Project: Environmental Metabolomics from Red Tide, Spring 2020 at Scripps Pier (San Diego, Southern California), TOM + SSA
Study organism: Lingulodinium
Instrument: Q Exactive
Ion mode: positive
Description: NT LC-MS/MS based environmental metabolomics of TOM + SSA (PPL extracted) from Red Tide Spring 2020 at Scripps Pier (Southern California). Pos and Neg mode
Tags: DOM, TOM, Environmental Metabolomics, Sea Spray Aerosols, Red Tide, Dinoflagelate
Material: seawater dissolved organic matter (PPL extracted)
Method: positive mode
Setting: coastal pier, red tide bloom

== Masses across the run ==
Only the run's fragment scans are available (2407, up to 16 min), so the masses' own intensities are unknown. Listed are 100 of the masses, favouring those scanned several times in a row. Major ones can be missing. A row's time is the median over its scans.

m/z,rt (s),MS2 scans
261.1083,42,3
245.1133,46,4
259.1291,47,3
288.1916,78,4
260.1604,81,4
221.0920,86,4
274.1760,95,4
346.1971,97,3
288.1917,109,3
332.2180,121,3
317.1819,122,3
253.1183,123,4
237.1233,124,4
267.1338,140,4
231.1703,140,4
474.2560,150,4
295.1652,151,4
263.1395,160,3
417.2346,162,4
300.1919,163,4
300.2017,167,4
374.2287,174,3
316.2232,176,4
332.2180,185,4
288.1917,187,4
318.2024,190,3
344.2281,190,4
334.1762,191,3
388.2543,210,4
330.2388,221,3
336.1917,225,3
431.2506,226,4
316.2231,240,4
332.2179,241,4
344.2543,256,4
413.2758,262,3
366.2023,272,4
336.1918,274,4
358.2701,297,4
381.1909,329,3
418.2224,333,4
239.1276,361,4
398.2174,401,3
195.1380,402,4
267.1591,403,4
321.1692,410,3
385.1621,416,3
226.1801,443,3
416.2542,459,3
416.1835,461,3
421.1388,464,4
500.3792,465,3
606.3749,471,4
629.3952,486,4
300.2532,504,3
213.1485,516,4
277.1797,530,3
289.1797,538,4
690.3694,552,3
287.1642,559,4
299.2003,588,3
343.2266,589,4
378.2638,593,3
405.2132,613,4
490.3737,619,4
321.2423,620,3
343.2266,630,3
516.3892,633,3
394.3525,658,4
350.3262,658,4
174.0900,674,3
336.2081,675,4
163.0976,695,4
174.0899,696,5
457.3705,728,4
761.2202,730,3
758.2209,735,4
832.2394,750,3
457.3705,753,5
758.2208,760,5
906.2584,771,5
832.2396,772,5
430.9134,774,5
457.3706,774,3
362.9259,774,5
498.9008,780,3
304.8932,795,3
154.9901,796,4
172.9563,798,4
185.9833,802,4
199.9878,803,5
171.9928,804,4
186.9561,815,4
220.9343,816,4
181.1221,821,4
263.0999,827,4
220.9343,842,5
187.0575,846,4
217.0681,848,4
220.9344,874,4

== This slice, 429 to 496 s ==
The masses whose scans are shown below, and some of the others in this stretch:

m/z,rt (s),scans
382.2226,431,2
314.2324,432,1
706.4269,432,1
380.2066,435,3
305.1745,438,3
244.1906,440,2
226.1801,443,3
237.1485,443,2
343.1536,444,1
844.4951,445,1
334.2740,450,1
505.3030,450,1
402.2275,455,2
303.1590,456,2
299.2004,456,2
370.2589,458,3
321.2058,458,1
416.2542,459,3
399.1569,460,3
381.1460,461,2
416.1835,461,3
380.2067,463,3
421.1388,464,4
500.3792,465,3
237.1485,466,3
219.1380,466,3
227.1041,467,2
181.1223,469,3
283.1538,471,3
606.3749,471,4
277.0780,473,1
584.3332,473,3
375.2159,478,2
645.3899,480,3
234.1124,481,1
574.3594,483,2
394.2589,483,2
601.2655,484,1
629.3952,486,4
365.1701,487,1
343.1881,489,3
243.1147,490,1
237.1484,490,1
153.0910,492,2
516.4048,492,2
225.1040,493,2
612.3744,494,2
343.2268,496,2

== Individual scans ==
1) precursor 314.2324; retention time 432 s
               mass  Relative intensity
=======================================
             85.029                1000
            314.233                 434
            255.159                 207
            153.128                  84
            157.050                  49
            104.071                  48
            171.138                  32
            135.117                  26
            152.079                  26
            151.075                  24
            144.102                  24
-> acylcarnitine; CAR 10:1; C17H31NO4; [M+H]+.
Assigned peaks:
- m/z 85.029 C4H5O2+
- m/z 104.071 C4H10NO2+
- m/z 153.128 C10H17O+
- m/z 157.050 C7H9O4+
- m/z 255.159 C14H23O4+
- m/z 314.233 C17H32NO4+ (precursor)

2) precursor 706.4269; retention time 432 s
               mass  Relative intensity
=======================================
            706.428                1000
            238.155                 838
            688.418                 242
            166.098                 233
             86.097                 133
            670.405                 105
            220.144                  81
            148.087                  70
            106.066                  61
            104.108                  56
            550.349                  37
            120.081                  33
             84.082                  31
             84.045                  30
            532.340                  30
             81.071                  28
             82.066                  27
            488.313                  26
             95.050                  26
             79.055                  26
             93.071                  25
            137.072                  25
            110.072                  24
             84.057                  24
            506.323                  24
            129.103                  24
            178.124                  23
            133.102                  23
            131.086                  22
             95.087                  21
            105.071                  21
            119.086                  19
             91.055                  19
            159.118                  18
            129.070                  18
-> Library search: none. No formula scored well. Mass differences fit H2O to 688.418. By mass alone: 166.098 C8H12N3O+, 148.087 C8H10N3+, 106.066 C7H8N+, 104.108 C5H14NO+.

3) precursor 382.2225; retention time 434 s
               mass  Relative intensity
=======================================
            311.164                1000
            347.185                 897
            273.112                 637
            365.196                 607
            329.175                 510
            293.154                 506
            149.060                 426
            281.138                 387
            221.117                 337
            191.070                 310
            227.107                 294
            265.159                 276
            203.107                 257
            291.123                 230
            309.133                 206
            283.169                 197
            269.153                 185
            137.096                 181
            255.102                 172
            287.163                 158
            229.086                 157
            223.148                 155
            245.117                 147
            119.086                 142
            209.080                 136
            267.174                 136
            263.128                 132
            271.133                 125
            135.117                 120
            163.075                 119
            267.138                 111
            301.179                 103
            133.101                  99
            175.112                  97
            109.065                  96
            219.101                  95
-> C20H32NO6+; most likely C20H28O6 as [M+NH4]+. No structure assigned.
Assigned peaks:
- m/z 109.065 C7H9O+
- m/z 119.086 C9H11+
- m/z 133.101 C10H13+
- m/z 135.117 C10H15+
- m/z 137.096 C9H13O+
- m/z 149.060 C9H9O2+
- m/z 163.075 C10H11O2+
- m/z 175.112 C12H15O+
- m/z 191.070 C11H11O3+
- m/z 203.107 C13H15O2+
- m/z 209.080 C11H13O4+
- m/z 219.101 C13H15O3+
- m/z 221.117 C13H17O3+
- m/z 223.148 C17H19+
- m/z 263.128 C15H19O4+
- m/z 265.159 C19H21O+
- m/z 267.138 C18H19O2+
- m/z 267.174 C19H23O+
- m/z 269.153 C18H21O2+
- m/z 271.133 C17H19O3+
- m/z 281.138 C15H21O5+
- m/z 283.169 C19H23O2+
- m/z 293.154 C20H21O2+
- m/z 309.133 C16H21O6+
- m/z 311.164 C20H23O3+
- m/z 329.175 C20H25O4+
- m/z 347.185 C20H27O5+
- m/z 365.196 C20H29O6+

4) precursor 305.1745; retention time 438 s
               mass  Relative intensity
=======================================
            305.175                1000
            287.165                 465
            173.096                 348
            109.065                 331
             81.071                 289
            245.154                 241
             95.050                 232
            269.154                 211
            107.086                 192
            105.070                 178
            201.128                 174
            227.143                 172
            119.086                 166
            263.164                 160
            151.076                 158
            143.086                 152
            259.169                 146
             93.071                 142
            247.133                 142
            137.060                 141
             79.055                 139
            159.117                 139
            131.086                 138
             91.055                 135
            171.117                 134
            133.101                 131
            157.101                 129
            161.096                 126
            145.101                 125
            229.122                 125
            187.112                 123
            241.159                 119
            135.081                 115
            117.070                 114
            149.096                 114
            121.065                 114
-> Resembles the [M+H-2H2O]+ spectrum of Dihydroartemisinin (CC1CCC2C(C)C(O)OC3OC4(C)CCC1C32OO4, m/z 249.1485); the precursor differs by +C3H4O. Ion formula C18H25O4+. The formula is firmer than the structure.
Assigned peaks:
- m/z 79.055 C6H7+
- m/z 81.071 C6H9+
- m/z 91.055 C7H7+
- m/z 93.071 C7H9+
- m/z 95.050 C6H7O+
- m/z 105.070 C8H9+
- m/z 107.086 C8H11+
- m/z 109.065 C7H9O+
- m/z 117.070 C9H9+
- m/z 119.086 C9H11+
- m/z 121.065 C8H9O+
- m/z 131.086 C10H11+
- m/z 133.101 C10H13+
- m/z 135.081 C9H11O+
- m/z 137.060 C8H9O2+
- m/z 143.086 C11H11+
- m/z 145.101 C11H13+
- m/z 149.096 C10H13O+
- m/z 151.076 C9H11O2+
- m/z 157.101 C12H13+
- m/z 161.096 C11H13O+
- m/z 171.117 C13H15+
- m/z 173.096 C12H13O+
- m/z 187.112 C13H15O+
- m/z 201.128 C14H17O+
- m/z 227.143 C16H19O+
- m/z 229.122 C15H17O2+
- m/z 241.159 C17H21O+
- m/z 245.154 C16H21O2+
- m/z 247.133 C15H19O3+
- m/z 259.169 C17H23O2+
- m/z 269.154 C18H21O2+
- m/z 287.165 C18H23O3+
- m/z 305.175 C18H25O4+ (precursor)

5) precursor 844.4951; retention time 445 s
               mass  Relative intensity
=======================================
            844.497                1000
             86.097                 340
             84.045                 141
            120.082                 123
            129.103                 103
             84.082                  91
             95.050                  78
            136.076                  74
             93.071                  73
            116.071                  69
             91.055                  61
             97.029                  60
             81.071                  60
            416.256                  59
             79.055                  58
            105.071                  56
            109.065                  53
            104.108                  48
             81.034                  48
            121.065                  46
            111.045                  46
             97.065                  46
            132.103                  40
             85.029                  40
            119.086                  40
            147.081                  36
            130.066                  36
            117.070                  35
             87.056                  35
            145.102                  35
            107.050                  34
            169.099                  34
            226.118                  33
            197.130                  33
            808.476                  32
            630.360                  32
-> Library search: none. No formula scored well. By mass alone: 145.102 C11H13+, 136.076 C8H10NO+, 130.066 C9H8N+, 129.103 C6H13N2O+, 121.065 C8H9O+, 119.086 C9H11+, 117.070 C9H9+, 109.065 C7H9O+, 97.065 C6H9O+, 87.056 C3H7N2O+, 86.097 C5H12N+, 81.034 C5H5O+.

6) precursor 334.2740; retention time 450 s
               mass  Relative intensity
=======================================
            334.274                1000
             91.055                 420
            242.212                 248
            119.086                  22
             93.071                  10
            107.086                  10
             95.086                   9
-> C21H36NO2+; most likely C21H36NO2 as [M]+. No structure assigned. Class: Benzene and substituted derivatives.
Structure candidates for C21H36NO2 [M]+, most likely first:
- C[N+](C)(CCCCCCCCCCCC(=O)O)Cc1ccccc1 (in silico), p=0.19
- benzyl-(2-decoxy-2-oxoethyl)-dimethylazanium, CCCCCCCCCCOC(=O)C[N+](C)(C)Cc1ccccc1, p=0.05
- none of these, p=0.76
Assigned peaks:
- m/z 91.055 C7H7+
- m/z 119.086 C9H11+
- m/z 242.212 C14H28NO2+
- m/z 334.274 C21H36NO2+ (precursor)

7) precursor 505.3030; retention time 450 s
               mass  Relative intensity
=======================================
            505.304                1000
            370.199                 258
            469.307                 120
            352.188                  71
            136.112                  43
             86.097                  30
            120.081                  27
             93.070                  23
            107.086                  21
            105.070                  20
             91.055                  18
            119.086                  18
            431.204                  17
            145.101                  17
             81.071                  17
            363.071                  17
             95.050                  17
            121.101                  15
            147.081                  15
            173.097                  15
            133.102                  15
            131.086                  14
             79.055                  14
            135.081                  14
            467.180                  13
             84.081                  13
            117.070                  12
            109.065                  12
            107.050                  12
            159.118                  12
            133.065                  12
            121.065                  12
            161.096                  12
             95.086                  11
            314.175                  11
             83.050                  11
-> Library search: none. No formula scored well. By mass alone: 145.101 C11H13+, 136.112 C9H14N+, 135.081 C9H11O+, 133.102 C10H13+, 131.086 C10H11+, 121.101 C9H13+, 120.081 C8H10N+, 119.086 C9H11+, 107.086 C8H11+, 105.070 C8H9+, 95.050 C6H7O+, 93.070 C7H9+, 91.055 C7H7+.

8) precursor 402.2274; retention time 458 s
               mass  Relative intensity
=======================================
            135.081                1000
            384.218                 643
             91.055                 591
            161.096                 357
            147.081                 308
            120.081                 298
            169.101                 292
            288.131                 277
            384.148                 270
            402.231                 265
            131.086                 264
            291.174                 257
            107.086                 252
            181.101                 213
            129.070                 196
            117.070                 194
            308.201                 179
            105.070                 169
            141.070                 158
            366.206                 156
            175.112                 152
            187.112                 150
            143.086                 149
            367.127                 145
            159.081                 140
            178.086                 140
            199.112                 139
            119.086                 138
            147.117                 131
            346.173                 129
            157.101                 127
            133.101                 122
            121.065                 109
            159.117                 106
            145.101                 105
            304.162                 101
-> Composition C23H32NO5+; not identified further.
Assigned peaks:
- m/z 91.055 C7H7+
- m/z 105.070 C8H9+
- m/z 107.086 C8H11+
- m/z 117.070 C9H9+
- m/z 119.086 C9H11+
- m/z 120.081 C8H10N+
- m/z 121.065 C8H9O+
- m/z 129.070 C10H9+
- m/z 131.086 C10H11+
- m/z 133.101 C10H13+
- m/z 135.081 C9H11O+
- m/z 141.070 C11H9+
- m/z 143.086 C11H11+
- m/z 145.101 C11H13+
- m/z 147.081 C10H11O+
- m/z 147.117 C11H15+
- m/z 157.101 C12H13+
- m/z 159.081 C11H11O+
- m/z 159.117 C12H15+
- m/z 161.096 C11H13O+
- m/z 169.101 C13H13+
- m/z 175.112 C12H15O+
- m/z 178.086 C10H12NO2+
- m/z 181.101 C14H13+
- m/z 187.112 C13H15O+
- m/z 199.112 C14H15O+
- m/z 291.174 C21H23O+
- m/z 308.201 C21H26NO+
- m/z 366.206 C23H28NO3+
- m/z 384.218 C23H30NO4+
- m/z 402.231 C23H32NO5+ (precursor)

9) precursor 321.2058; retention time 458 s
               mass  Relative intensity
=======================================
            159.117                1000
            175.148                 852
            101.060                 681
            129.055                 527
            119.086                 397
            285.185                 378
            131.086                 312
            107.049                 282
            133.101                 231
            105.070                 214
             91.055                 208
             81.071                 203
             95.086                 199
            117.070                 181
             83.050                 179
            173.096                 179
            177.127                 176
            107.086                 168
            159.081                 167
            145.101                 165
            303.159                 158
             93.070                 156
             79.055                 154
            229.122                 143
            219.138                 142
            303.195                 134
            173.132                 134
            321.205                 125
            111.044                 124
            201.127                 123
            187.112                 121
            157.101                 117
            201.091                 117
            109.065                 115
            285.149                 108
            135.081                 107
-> Composition C19H29O4+; not identified further.
Assigned peaks:
- m/z 79.055 C6H7+
- m/z 81.071 C6H9+
- m/z 83.050 C5H7O+
- m/z 91.055 C7H7+
- m/z 93.070 C7H9+
- m/z 95.086 C7H11+
- m/z 101.060 C5H9O2+
- m/z 105.070 C8H9+
- m/z 107.049 C7H7O+
- m/z 107.086 C8H11+
- m/z 109.065 C7H9O+
- m/z 111.044 C6H7O2+
- m/z 117.070 C9H9+
- m/z 119.086 C9H11+
- m/z 129.055 C6H9O3+
- m/z 131.086 C10H11+
- m/z 133.101 C10H13+
- m/z 135.081 C9H11O+
- m/z 145.101 C11H13+
- m/z 157.101 C12H13+
- m/z 159.081 C11H11O+
- m/z 159.117 C12H15+
- m/z 173.096 C12H13O+
- m/z 173.132 C13H17+
- m/z 175.148 C13H19+
- m/z 177.127 C12H17O+
- m/z 187.112 C13H15O+
- m/z 201.127 C14H17O+
- m/z 219.138 C14H19O2+
- m/z 285.185 C19H25O2+
- m/z 303.195 C19H27O3+
- m/z 321.205 C19H29O4+ (precursor)

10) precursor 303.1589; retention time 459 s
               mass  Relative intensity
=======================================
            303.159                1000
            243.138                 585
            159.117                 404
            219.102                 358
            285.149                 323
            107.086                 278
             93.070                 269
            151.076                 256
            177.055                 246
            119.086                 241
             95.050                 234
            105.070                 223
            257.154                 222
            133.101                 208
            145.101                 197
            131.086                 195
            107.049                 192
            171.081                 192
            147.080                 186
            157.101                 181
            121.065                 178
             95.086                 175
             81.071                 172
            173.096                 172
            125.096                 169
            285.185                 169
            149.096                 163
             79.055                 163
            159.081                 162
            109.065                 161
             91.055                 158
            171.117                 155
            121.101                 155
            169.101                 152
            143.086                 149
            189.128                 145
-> Composition C18H23O4+; not identified further.
Assigned peaks:
- m/z 79.055 C6H7+
- m/z 81.071 C6H9+
- m/z 91.055 C7H7+
- m/z 93.070 C7H9+
- m/z 95.050 C6H7O+
- m/z 95.086 C7H11+
- m/z 105.070 C8H9+
- m/z 107.049 C7H7O+
- m/z 107.086 C8H11+
- m/z 109.065 C7H9O+
- m/z 119.086 C9H11+
- m/z 121.065 C8H9O+
- m/z 121.101 C9H13+
- m/z 125.096 C8H13O+
- m/z 131.086 C10H11+
- m/z 133.101 C10H13+
- m/z 143.086 C11H11+
- m/z 145.101 C11H13+
- m/z 147.080 C10H11O+
- m/z 149.096 C10H13O+
- m/z 151.076 C9H11O2+
- m/z 157.101 C12H13+
- m/z 159.081 C11H11O+
- m/z 159.117 C12H15+
- m/z 169.101 C13H13+
- m/z 171.081 C12H11O+
- m/z 171.117 C13H15+
- m/z 173.096 C12H13O+
- m/z 177.055 C10H9O3+
- m/z 189.128 C13H17O+
- m/z 219.102 C13H15O3+
- m/z 243.138 C16H19O2+
- m/z 257.154 C17H21O2+
- m/z 285.149 C18H21O3+
- m/z 303.159 C18H23O4+ (precursor)

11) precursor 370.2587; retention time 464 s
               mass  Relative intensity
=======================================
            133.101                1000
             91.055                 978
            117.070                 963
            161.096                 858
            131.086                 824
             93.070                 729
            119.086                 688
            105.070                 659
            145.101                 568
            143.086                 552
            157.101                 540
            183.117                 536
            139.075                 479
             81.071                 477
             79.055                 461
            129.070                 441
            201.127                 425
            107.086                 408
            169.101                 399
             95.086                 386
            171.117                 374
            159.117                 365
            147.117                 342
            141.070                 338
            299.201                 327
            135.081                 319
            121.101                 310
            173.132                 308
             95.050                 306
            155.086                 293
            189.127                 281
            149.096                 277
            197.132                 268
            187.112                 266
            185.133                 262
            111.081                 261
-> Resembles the [M+NH4]+ spectrum of 7-hydroxy-1,4a-dimethyl-9-oxo-7-propan-2-yl-2,3,4,4b,5,6,10,10a-octahydrophenanthrene-1-carboxylic acid (CC(C)C1(O)C=C2C(=O)CC3C(C)(C(=O)O)CCCC3(C)C2CC1, m/z 352.2482); the precursor differs by +H2O. Ion formula C20H36NO5+. The formula is firmer than the structure.
Assigned peaks:
- m/z 79.055 C6H7+
- m/z 81.071 C6H9+
- m/z 91.055 C7H7+
- m/z 93.070 C7H9+
- m/z 95.050 C6H7O+
- m/z 95.086 C7H11+
- m/z 105.070 C8H9+
- m/z 107.086 C8H11+
- m/z 111.081 C7H11O+
- m/z 117.070 C9H9+
- m/z 119.086 C9H11+
- m/z 121.101 C9H13+
- m/z 129.070 C10H9+
- m/z 131.086 C10H11+
- m/z 133.101 C10H13+
- m/z 135.081 C9H11O+
- m/z 139.075 C8H11O2+
- m/z 143.086 C11H11+
- m/z 145.101 C11H13+
- m/z 147.117 C11H15+
- m/z 149.096 C10H13O+
- m/z 155.086 C12H11+
- m/z 157.101 C12H13+
- m/z 159.117 C12H15+
- m/z 161.096 C11H13O+
- m/z 169.101 C13H13+
- m/z 171.117 C13H15+
- m/z 173.132 C13H17+
- m/z 183.117 C14H15+
- m/z 185.133 C14H17+
- m/z 187.112 C13H15O+
- m/z 189.127 C13H17O+
- m/z 197.132 C15H17+
- m/z 201.127 C14H17O+

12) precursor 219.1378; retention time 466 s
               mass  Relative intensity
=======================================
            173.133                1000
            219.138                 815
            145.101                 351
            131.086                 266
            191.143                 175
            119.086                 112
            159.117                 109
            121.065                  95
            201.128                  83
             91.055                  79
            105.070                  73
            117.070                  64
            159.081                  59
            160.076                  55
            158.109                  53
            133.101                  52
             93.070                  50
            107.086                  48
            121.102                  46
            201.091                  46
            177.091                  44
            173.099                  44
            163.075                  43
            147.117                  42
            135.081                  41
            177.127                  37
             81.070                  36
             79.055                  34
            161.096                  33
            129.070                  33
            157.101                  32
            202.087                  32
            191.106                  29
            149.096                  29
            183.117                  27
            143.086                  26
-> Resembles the [M+H-H2O]+ spectrum of parthenolide (C=C1C(=O)OC2C1CCC(C)=CCCC1(C)OC21, m/z 231.1380); the precursor differs by -C. Ion formula C14H19O2+. The scaffold is a hypothesis.
Assigned peaks:
- m/z 79.055 C6H7+
- m/z 81.070 C6H9+
- m/z 91.055 C7H7+
- m/z 93.070 C7H9+
- m/z 105.070 C8H9+
- m/z 107.086 C8H11+
- m/z 117.070 C9H9+
- m/z 119.086 C9H11+
- m/z 121.065 C8H9O+
- m/z 121.102 C9H13+
- m/z 129.070 C10H9+
- m/z 131.086 C10H11+
- m/z 133.101 C10H13+
- m/z 135.081 C9H11O+
- m/z 143.086 C11H11+
- m/z 145.101 C11H13+
- m/z 147.117 C11H15+
- m/z 149.096 C10H13O+
- m/z 157.101 C12H13+
- m/z 159.081 C11H11O+
- m/z 159.117 C12H15+
- m/z 161.096 C11H13O+
- m/z 163.075 C10H11O2+
- m/z 173.133 C13H17+
- m/z 177.091 C11H13O2+
- m/z 177.127 C12H17O+
- m/z 183.117 C14H15+
- m/z 191.106 C12H15O2+
- m/z 191.143 C13H19O+
- m/z 201.128 C14H17O+
- m/z 219.138 C14H19O2+ (precursor)

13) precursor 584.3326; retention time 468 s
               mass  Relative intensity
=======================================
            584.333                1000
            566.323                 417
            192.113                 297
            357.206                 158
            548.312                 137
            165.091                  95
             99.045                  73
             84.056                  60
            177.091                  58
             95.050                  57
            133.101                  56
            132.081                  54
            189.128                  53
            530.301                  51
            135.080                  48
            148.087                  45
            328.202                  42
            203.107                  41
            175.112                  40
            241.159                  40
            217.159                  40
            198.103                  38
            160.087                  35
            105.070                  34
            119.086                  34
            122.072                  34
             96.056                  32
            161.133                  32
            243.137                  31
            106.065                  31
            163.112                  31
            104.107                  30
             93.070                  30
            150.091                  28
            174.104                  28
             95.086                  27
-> Composition C32H46N3O7+; not identified further.
Structure candidates for C32H45N3O7 [M+H]+, most likely first:
- CCNC(CCC1=CCNC(N)=C1)COc1cc(C2CC(O)CC(CCc3ccc(O)c(OC)c3)O2)cc(OC)c1O, p=0.10
- none of these, p=0.90
Assigned peaks:
- m/z 84.056 C3H6N3+
- m/z 93.070 C7H9+
- m/z 95.050 C6H7O+
- m/z 95.086 C7H11+
- m/z 96.056 C4H6N3+
- m/z 99.045 C5H7O2+
- m/z 104.107 C5H14NO+
- m/z 105.070 C8H9+
- m/z 106.065 C7H8N+
- m/z 119.086 C9H11+
- m/z 122.072 C6H8N3+
- m/z 132.081 C9H10N+
- m/z 133.101 C10H13+
- m/z 135.080 C9H11O+
- m/z 148.087 C8H10N3+
- m/z 150.091 C9H12NO+
- m/z 160.087 C9H10N3+
- m/z 161.133 C12H17+
- m/z 163.112 C11H15O+
- m/z 165.091 C10H13O2+
- m/z 174.104 C10H12N3+
- m/z 175.112 C12H15O+
- m/z 177.091 C11H13O2+
- m/z 189.128 C13H17O+
- m/z 192.113 C10H14N3O+
- m/z 198.103 C12H12N3+
- m/z 203.107 C13H15O2+
- m/z 217.159 C15H21O+
- m/z 241.159 C17H21O+
- m/z 328.202 C19H26N3O2+
- m/z 357.206 C22H29O4+
- m/z 530.301 C32H40N3O4+
- m/z 548.312 C32H42N3O5+
- m/z 566.323 C32H44N3O6+
- m/z 584.333 C32H46N3O7+ (precursor)

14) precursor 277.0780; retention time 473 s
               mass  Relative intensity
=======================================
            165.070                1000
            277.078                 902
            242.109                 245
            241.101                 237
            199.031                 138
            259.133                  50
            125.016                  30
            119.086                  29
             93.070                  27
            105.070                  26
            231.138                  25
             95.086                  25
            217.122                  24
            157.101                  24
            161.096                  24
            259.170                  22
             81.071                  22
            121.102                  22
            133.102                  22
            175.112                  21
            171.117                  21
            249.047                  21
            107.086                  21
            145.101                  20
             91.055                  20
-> [M+H-H2O]+ of C19H15ClO; best candidate, uncertain: (2-Chlorophenyl)diphenylmethanol, OC(c1ccccc1)(c1ccccc1)c1ccccc1Cl. Class: Triphenyl compounds.
Structure candidates for C19H15ClO [M+H-H2O]+, most likely first:
- (2-Chlorophenyl)diphenylmethanol, OC(c1ccccc1)(c1ccccc1)c1ccccc1Cl, p=0.66
- (4-chlorophenyl)-diphenylmethanol, OC(c1ccccc1)(c1ccccc1)c1ccc(Cl)cc1, p=0.03
- none of these, p=0.31
Assigned peaks:
- m/z 165.070 C13H9+
- m/z 199.031 C13H8Cl+
- m/z 241.101 C19H13+
- m/z 242.109 C19H14+•
- m/z 277.078 C19H14Cl+ (precursor)

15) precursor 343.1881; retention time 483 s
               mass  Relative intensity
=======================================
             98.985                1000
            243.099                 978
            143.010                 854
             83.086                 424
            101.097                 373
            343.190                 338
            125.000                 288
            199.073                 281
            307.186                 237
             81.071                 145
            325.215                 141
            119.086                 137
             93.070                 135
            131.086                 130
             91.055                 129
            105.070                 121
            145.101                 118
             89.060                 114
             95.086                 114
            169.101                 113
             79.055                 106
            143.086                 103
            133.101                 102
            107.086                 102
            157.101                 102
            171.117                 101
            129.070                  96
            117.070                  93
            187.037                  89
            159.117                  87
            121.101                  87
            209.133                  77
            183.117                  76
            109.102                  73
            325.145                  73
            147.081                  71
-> [M+H]+ of C14H31O7P; best candidate, uncertain: bis(2-butoxyethyl) 2-hydroxyethyl phosphate, CCCCOCCOP(=O)(OCCO)OCCOCCCC. Class: Organic phosphoric acids and derivatives.
Structure candidates for C14H31O7P [M+H]+, most likely first:
- bis(2-butoxyethyl) 2-hydroxyethyl phosphate, CCCCOCCOP(=O)(OCCO)OCCOCCCC, p=0.58
- CCCCOCCOCCOP(=O)(O)OCCOCCCC (in silico), p=0.05
- none of these, p=0.37
Assigned peaks:
- m/z 79.055 C6H7+
- m/z 81.071 C6H9+
- m/z 83.086 C6H11+
- m/z 89.060 C4H9O2+
- m/z 91.055 C7H7+
- m/z 93.070 C7H9+
- m/z 95.086 C7H11+
- m/z 98.985 H4O4P+
- m/z 101.097 C6H13O+
- m/z 105.070 C8H9+
- m/z 107.086 C8H11+
- m/z 109.102 C8H13+
- m/z 117.070 C9H9+
- m/z 119.086 C9H11+
- m/z 121.101 C9H13+
- m/z 125.000 C2H6O4P+
- m/z 129.070 C10H9+
- m/z 131.086 C10H11+
- m/z 133.101 C10H13+
- m/z 143.010 C2H8O5P+
- m/z 143.086 C11H11+
- m/z 145.101 C11H13+
- m/z 147.081 C10H11O+
- m/z 157.101 C12H13+
- m/z 159.117 C12H15+
- m/z 169.101 C13H13+
- m/z 171.117 C13H15+
- m/z 183.117 C14H15+
- m/z 187.037 C4H12O6P+
- m/z 199.073 C6H16O5P+
- m/z 243.099 C8H20O6P+
- m/z 343.190 C14H32O7P+ (precursor)

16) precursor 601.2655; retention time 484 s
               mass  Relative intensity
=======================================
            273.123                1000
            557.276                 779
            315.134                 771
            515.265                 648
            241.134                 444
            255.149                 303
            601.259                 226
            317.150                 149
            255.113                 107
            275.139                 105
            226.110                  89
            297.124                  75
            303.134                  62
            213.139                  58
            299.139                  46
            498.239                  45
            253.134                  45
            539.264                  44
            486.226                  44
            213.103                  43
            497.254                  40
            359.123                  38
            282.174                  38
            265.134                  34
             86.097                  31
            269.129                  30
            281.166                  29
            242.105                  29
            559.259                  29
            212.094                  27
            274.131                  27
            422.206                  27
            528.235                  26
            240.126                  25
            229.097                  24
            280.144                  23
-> C33H37N4O7+; most likely C33H36N4O7 as [M+H]+. No structure assigned. Class: Tetrapyrroles and derivatives.
Assigned peaks:
- m/z 213.103 C13H13N2O+
- m/z 213.139 C14H17N2+
- m/z 241.134 C15H17N2O+
- m/z 253.134 C16H17N2O+
- m/z 255.113 C15H15N2O2+
- m/z 255.149 C16H19N2O+
- m/z 273.123 C15H17N2O3+
- m/z 275.139 C15H19N2O3+
- m/z 297.124 C17H17N2O3+
- m/z 299.139 C17H19N2O3+
- m/z 303.134 C16H19N2O4+
- m/z 315.134 C17H19N2O4+
- m/z 317.150 C17H21N2O4+
- m/z 486.226 C25H32N3O7+
- m/z 498.239 C30H32N3O4+
- m/z 515.265 C30H35N4O4+
- m/z 557.276 C32H37N4O5+

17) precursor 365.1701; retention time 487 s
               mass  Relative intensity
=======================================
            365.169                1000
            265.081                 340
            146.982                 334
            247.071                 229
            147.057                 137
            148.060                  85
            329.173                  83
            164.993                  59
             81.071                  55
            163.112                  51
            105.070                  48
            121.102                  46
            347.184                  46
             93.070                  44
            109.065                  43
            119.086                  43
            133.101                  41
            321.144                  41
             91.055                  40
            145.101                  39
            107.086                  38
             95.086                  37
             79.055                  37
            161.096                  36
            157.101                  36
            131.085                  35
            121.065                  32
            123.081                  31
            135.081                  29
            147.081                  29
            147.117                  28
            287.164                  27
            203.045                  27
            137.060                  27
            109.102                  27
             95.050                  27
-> Comes out with scan 15, and the two masses fit one molecule, C14H31O7P, as [M+H]+ there and [M+Na]+ here. The ion is then C14H31NaO7P+.
Structure candidates for C14H31O7P [M+Na]+, most likely first:
- bis(2-butoxyethyl) 2-hydroxyethyl phosphate, CCCCOCCOP(=O)(OCCO)OCCOCCCC, p=0.47
- none of these, p=0.53
Assigned peaks:
- m/z 79.055 C6H7+
- m/z 81.071 C6H9+
- m/z 91.055 C7H7+
- m/z 93.070 C7H9+
- m/z 95.050 C6H7O+
- m/z 95.086 C7H11+
- m/z 105.070 C8H9+
- m/z 107.086 C8H11+
- m/z 109.065 C7H9O+
- m/z 109.102 C8H13+
- m/z 119.086 C9H11+
- m/z 121.065 C8H9O+
- m/z 121.102 C9H13+
- m/z 123.081 C8H11O+
- m/z 131.085 C10H11+
- m/z 133.101 C10H13+
- m/z 135.081 C9H11O+
- m/z 137.060 C8H9O2+
- m/z 145.101 C11H13+
- m/z 146.982 C2H5NaO4P+
- m/z 147.081 C10H11O+
- m/z 147.117 C11H15+
- m/z 157.101 C12H13+
- m/z 161.096 C11H13O+
- m/z 163.112 C11H15O+
- m/z 164.993 C2H7NaO5P+
- m/z 203.045 C6H13NaO4P+
- m/z 247.071 C8H17NaO5P+
- m/z 265.081 C8H19NaO6P+
- m/z 321.144 C12H27NaO6P+
- m/z 329.173 C13H30O7P+
- m/z 365.169 C14H31NaO7P+ (precursor)

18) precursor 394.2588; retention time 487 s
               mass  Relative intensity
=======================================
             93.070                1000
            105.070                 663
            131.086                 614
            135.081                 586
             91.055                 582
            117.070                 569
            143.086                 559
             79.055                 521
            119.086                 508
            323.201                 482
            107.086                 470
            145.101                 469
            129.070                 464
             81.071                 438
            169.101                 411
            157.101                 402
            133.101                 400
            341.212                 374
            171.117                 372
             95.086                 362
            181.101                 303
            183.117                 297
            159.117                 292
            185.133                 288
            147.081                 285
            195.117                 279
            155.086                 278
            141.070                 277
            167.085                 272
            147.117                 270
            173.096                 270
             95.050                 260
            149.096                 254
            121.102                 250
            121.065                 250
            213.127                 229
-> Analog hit: Iloprost | CC#CCC(C)C(O)C=CC1C(O)CC2CC(=CCCCC(=O)O)CC21 | [M+NH4]+ | delta +15.9949 | +O. Likely C22H32O5, observed as [M+NH4]+. Treat the relationship as a lead only.
Assigned peaks:
- m/z 79.055 C6H7+
- m/z 81.071 C6H9+
- m/z 91.055 C7H7+
- m/z 93.070 C7H9+
- m/z 95.050 C6H7O+
- m/z 95.086 C7H11+
- m/z 105.070 C8H9+
- m/z 107.086 C8H11+
- m/z 117.070 C9H9+
- m/z 119.086 C9H11+
- m/z 121.065 C8H9O+
- m/z 121.102 C9H13+
- m/z 129.070 C10H9+
- m/z 131.086 C10H11+
- m/z 133.101 C10H13+
- m/z 135.081 C9H11O+
- m/z 141.070 C11H9+
- m/z 143.086 C11H11+
- m/z 145.101 C11H13+
- m/z 147.081 C10H11O+
- m/z 147.117 C11H15+
- m/z 149.096 C10H13O+
- m/z 155.086 C12H11+
- m/z 157.101 C12H13+
- m/z 159.117 C12H15+
- m/z 169.101 C13H13+
- m/z 171.117 C13H15+
- m/z 173.096 C12H13O+
- m/z 181.101 C14H13+
- m/z 183.117 C14H15+
- m/z 185.133 C14H17+
- m/z 195.117 C15H15+
- m/z 213.127 C15H17O+
- m/z 323.201 C22H27O2+
- m/z 341.212 C22H29O3+

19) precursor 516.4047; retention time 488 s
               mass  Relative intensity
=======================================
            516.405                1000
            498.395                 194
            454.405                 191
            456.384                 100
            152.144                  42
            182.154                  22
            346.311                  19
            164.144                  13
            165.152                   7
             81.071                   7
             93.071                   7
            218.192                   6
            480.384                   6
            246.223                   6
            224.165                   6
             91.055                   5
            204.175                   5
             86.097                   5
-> Composition C32H54NO4+; not identified further.
Assigned peaks:
- m/z 152.144 C10H18N+
- m/z 164.144 C11H18N+
- m/z 182.154 C11H20NO+
- m/z 346.311 C23H40NO+
- m/z 454.405 C31H52NO+
- m/z 456.384 C30H50NO2+
- m/z 498.395 C32H52NO3+
- m/z 516.405 C32H54NO4+ (precursor)

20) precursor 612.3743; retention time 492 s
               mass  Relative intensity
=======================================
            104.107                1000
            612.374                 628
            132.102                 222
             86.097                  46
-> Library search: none. Tentative formulas, best first: C32H54NO10+, score 0.84. Under C32H54NO10+: peaks explained: 132.102 C6H14NO2+, 104.107 C5H14NO+, 86.097 C5H12N+.

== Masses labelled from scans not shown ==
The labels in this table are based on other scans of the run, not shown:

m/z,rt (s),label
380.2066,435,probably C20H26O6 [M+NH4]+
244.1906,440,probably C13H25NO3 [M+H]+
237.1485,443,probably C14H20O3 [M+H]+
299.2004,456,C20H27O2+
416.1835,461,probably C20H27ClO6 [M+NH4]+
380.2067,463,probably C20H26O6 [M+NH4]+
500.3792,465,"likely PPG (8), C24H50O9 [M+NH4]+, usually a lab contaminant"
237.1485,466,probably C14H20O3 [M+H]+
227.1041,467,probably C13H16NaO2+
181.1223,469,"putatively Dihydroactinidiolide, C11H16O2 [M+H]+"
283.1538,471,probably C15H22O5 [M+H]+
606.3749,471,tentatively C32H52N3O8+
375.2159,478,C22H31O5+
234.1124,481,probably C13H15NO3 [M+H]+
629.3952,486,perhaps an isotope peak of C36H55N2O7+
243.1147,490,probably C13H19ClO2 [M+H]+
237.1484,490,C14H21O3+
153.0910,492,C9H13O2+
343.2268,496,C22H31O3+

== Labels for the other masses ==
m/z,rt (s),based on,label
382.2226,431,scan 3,probably C20H28O6 [M+NH4]+
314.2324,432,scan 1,"CAR 10:1, C17H31NO4 [M+H]+"
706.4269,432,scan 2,not assigned
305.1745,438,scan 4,C18H25O4+
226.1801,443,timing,probably [M+H-H2O]+ of the molecule that gives 244.1906 (C13H25NO3)
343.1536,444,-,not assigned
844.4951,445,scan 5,not assigned
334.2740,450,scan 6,probably C21H36NO2 [M]+
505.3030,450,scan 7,not assigned
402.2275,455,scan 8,C23H32NO5+
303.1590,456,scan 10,C18H23O4+
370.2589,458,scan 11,C20H36NO5+
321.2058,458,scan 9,C19H29O4+
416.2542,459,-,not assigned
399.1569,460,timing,probably [M+H]+ of the molecule that gives 416.1835 (C20H27ClO6)
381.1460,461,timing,probably [M+H-H2O]+ of the molecule that gives 416.1835 (C20H27ClO6)
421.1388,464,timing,probably [M+Na]+ of the molecule that gives 416.1835 (C20H27ClO6)
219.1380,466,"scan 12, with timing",probably [M+H-H2O]+ of the molecule that gives 237.1485 (C14H20O3)
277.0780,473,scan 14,"tentatively (2-Chlorophenyl)diphenylmethanol, C19H15ClO [M+H-H2O]+"
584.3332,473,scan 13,C32H46N3O7+
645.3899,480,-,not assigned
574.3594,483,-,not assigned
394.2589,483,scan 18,probably C22H32O5 [M+NH4]+
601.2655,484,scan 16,probably C33H36N4O7 [M+H]+
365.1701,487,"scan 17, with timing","probably [M+Na]+ of the molecule that gives 343.1881 (tentatively bis(2-butoxyethyl) 2-hydroxyethyl phosphate), usually a lab contaminant"
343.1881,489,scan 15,"tentatively bis(2-butoxyethyl) 2-hydroxyethyl phosphate, C14H31O7P [M+H]+, usually a lab contaminant"
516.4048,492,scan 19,C32H54NO4+
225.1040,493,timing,probably [M+H-H2O]+ of the molecule that gives 243.1147 (C13H19ClO2)
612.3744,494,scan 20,not assigned

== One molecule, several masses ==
- At 440 s, 2 masses probably come from one molecule, C13H25NO3: 244.1906 [M+H]+ and 226.1801 [M+H-H2O]+.
- At 461 s, 4 masses probably come from one molecule, C20H27ClO6: 416.1835 [M+NH4]+, 399.1569 [M+H]+, 421.1388 [M+Na]+ and 381.1460 [M+H-H2O]+.
- At 466 s, 2 masses probably come from one molecule, C14H20O3: 237.1485 [M+H]+ and 219.1380 [M+H-H2O]+.
- At 489 s, 2 masses probably come from one molecule, tentatively bis(2-butoxyethyl) 2-hydroxyethyl phosphate (C14H31O7P), usually a lab contaminant: 343.1881 [M+H]+ and 365.1701 [M+Na]+.
- At 490 s, 2 masses probably come from one molecule, C13H19ClO2: 243.1147 [M+H]+ and 225.1040 [M+H-H2O]+.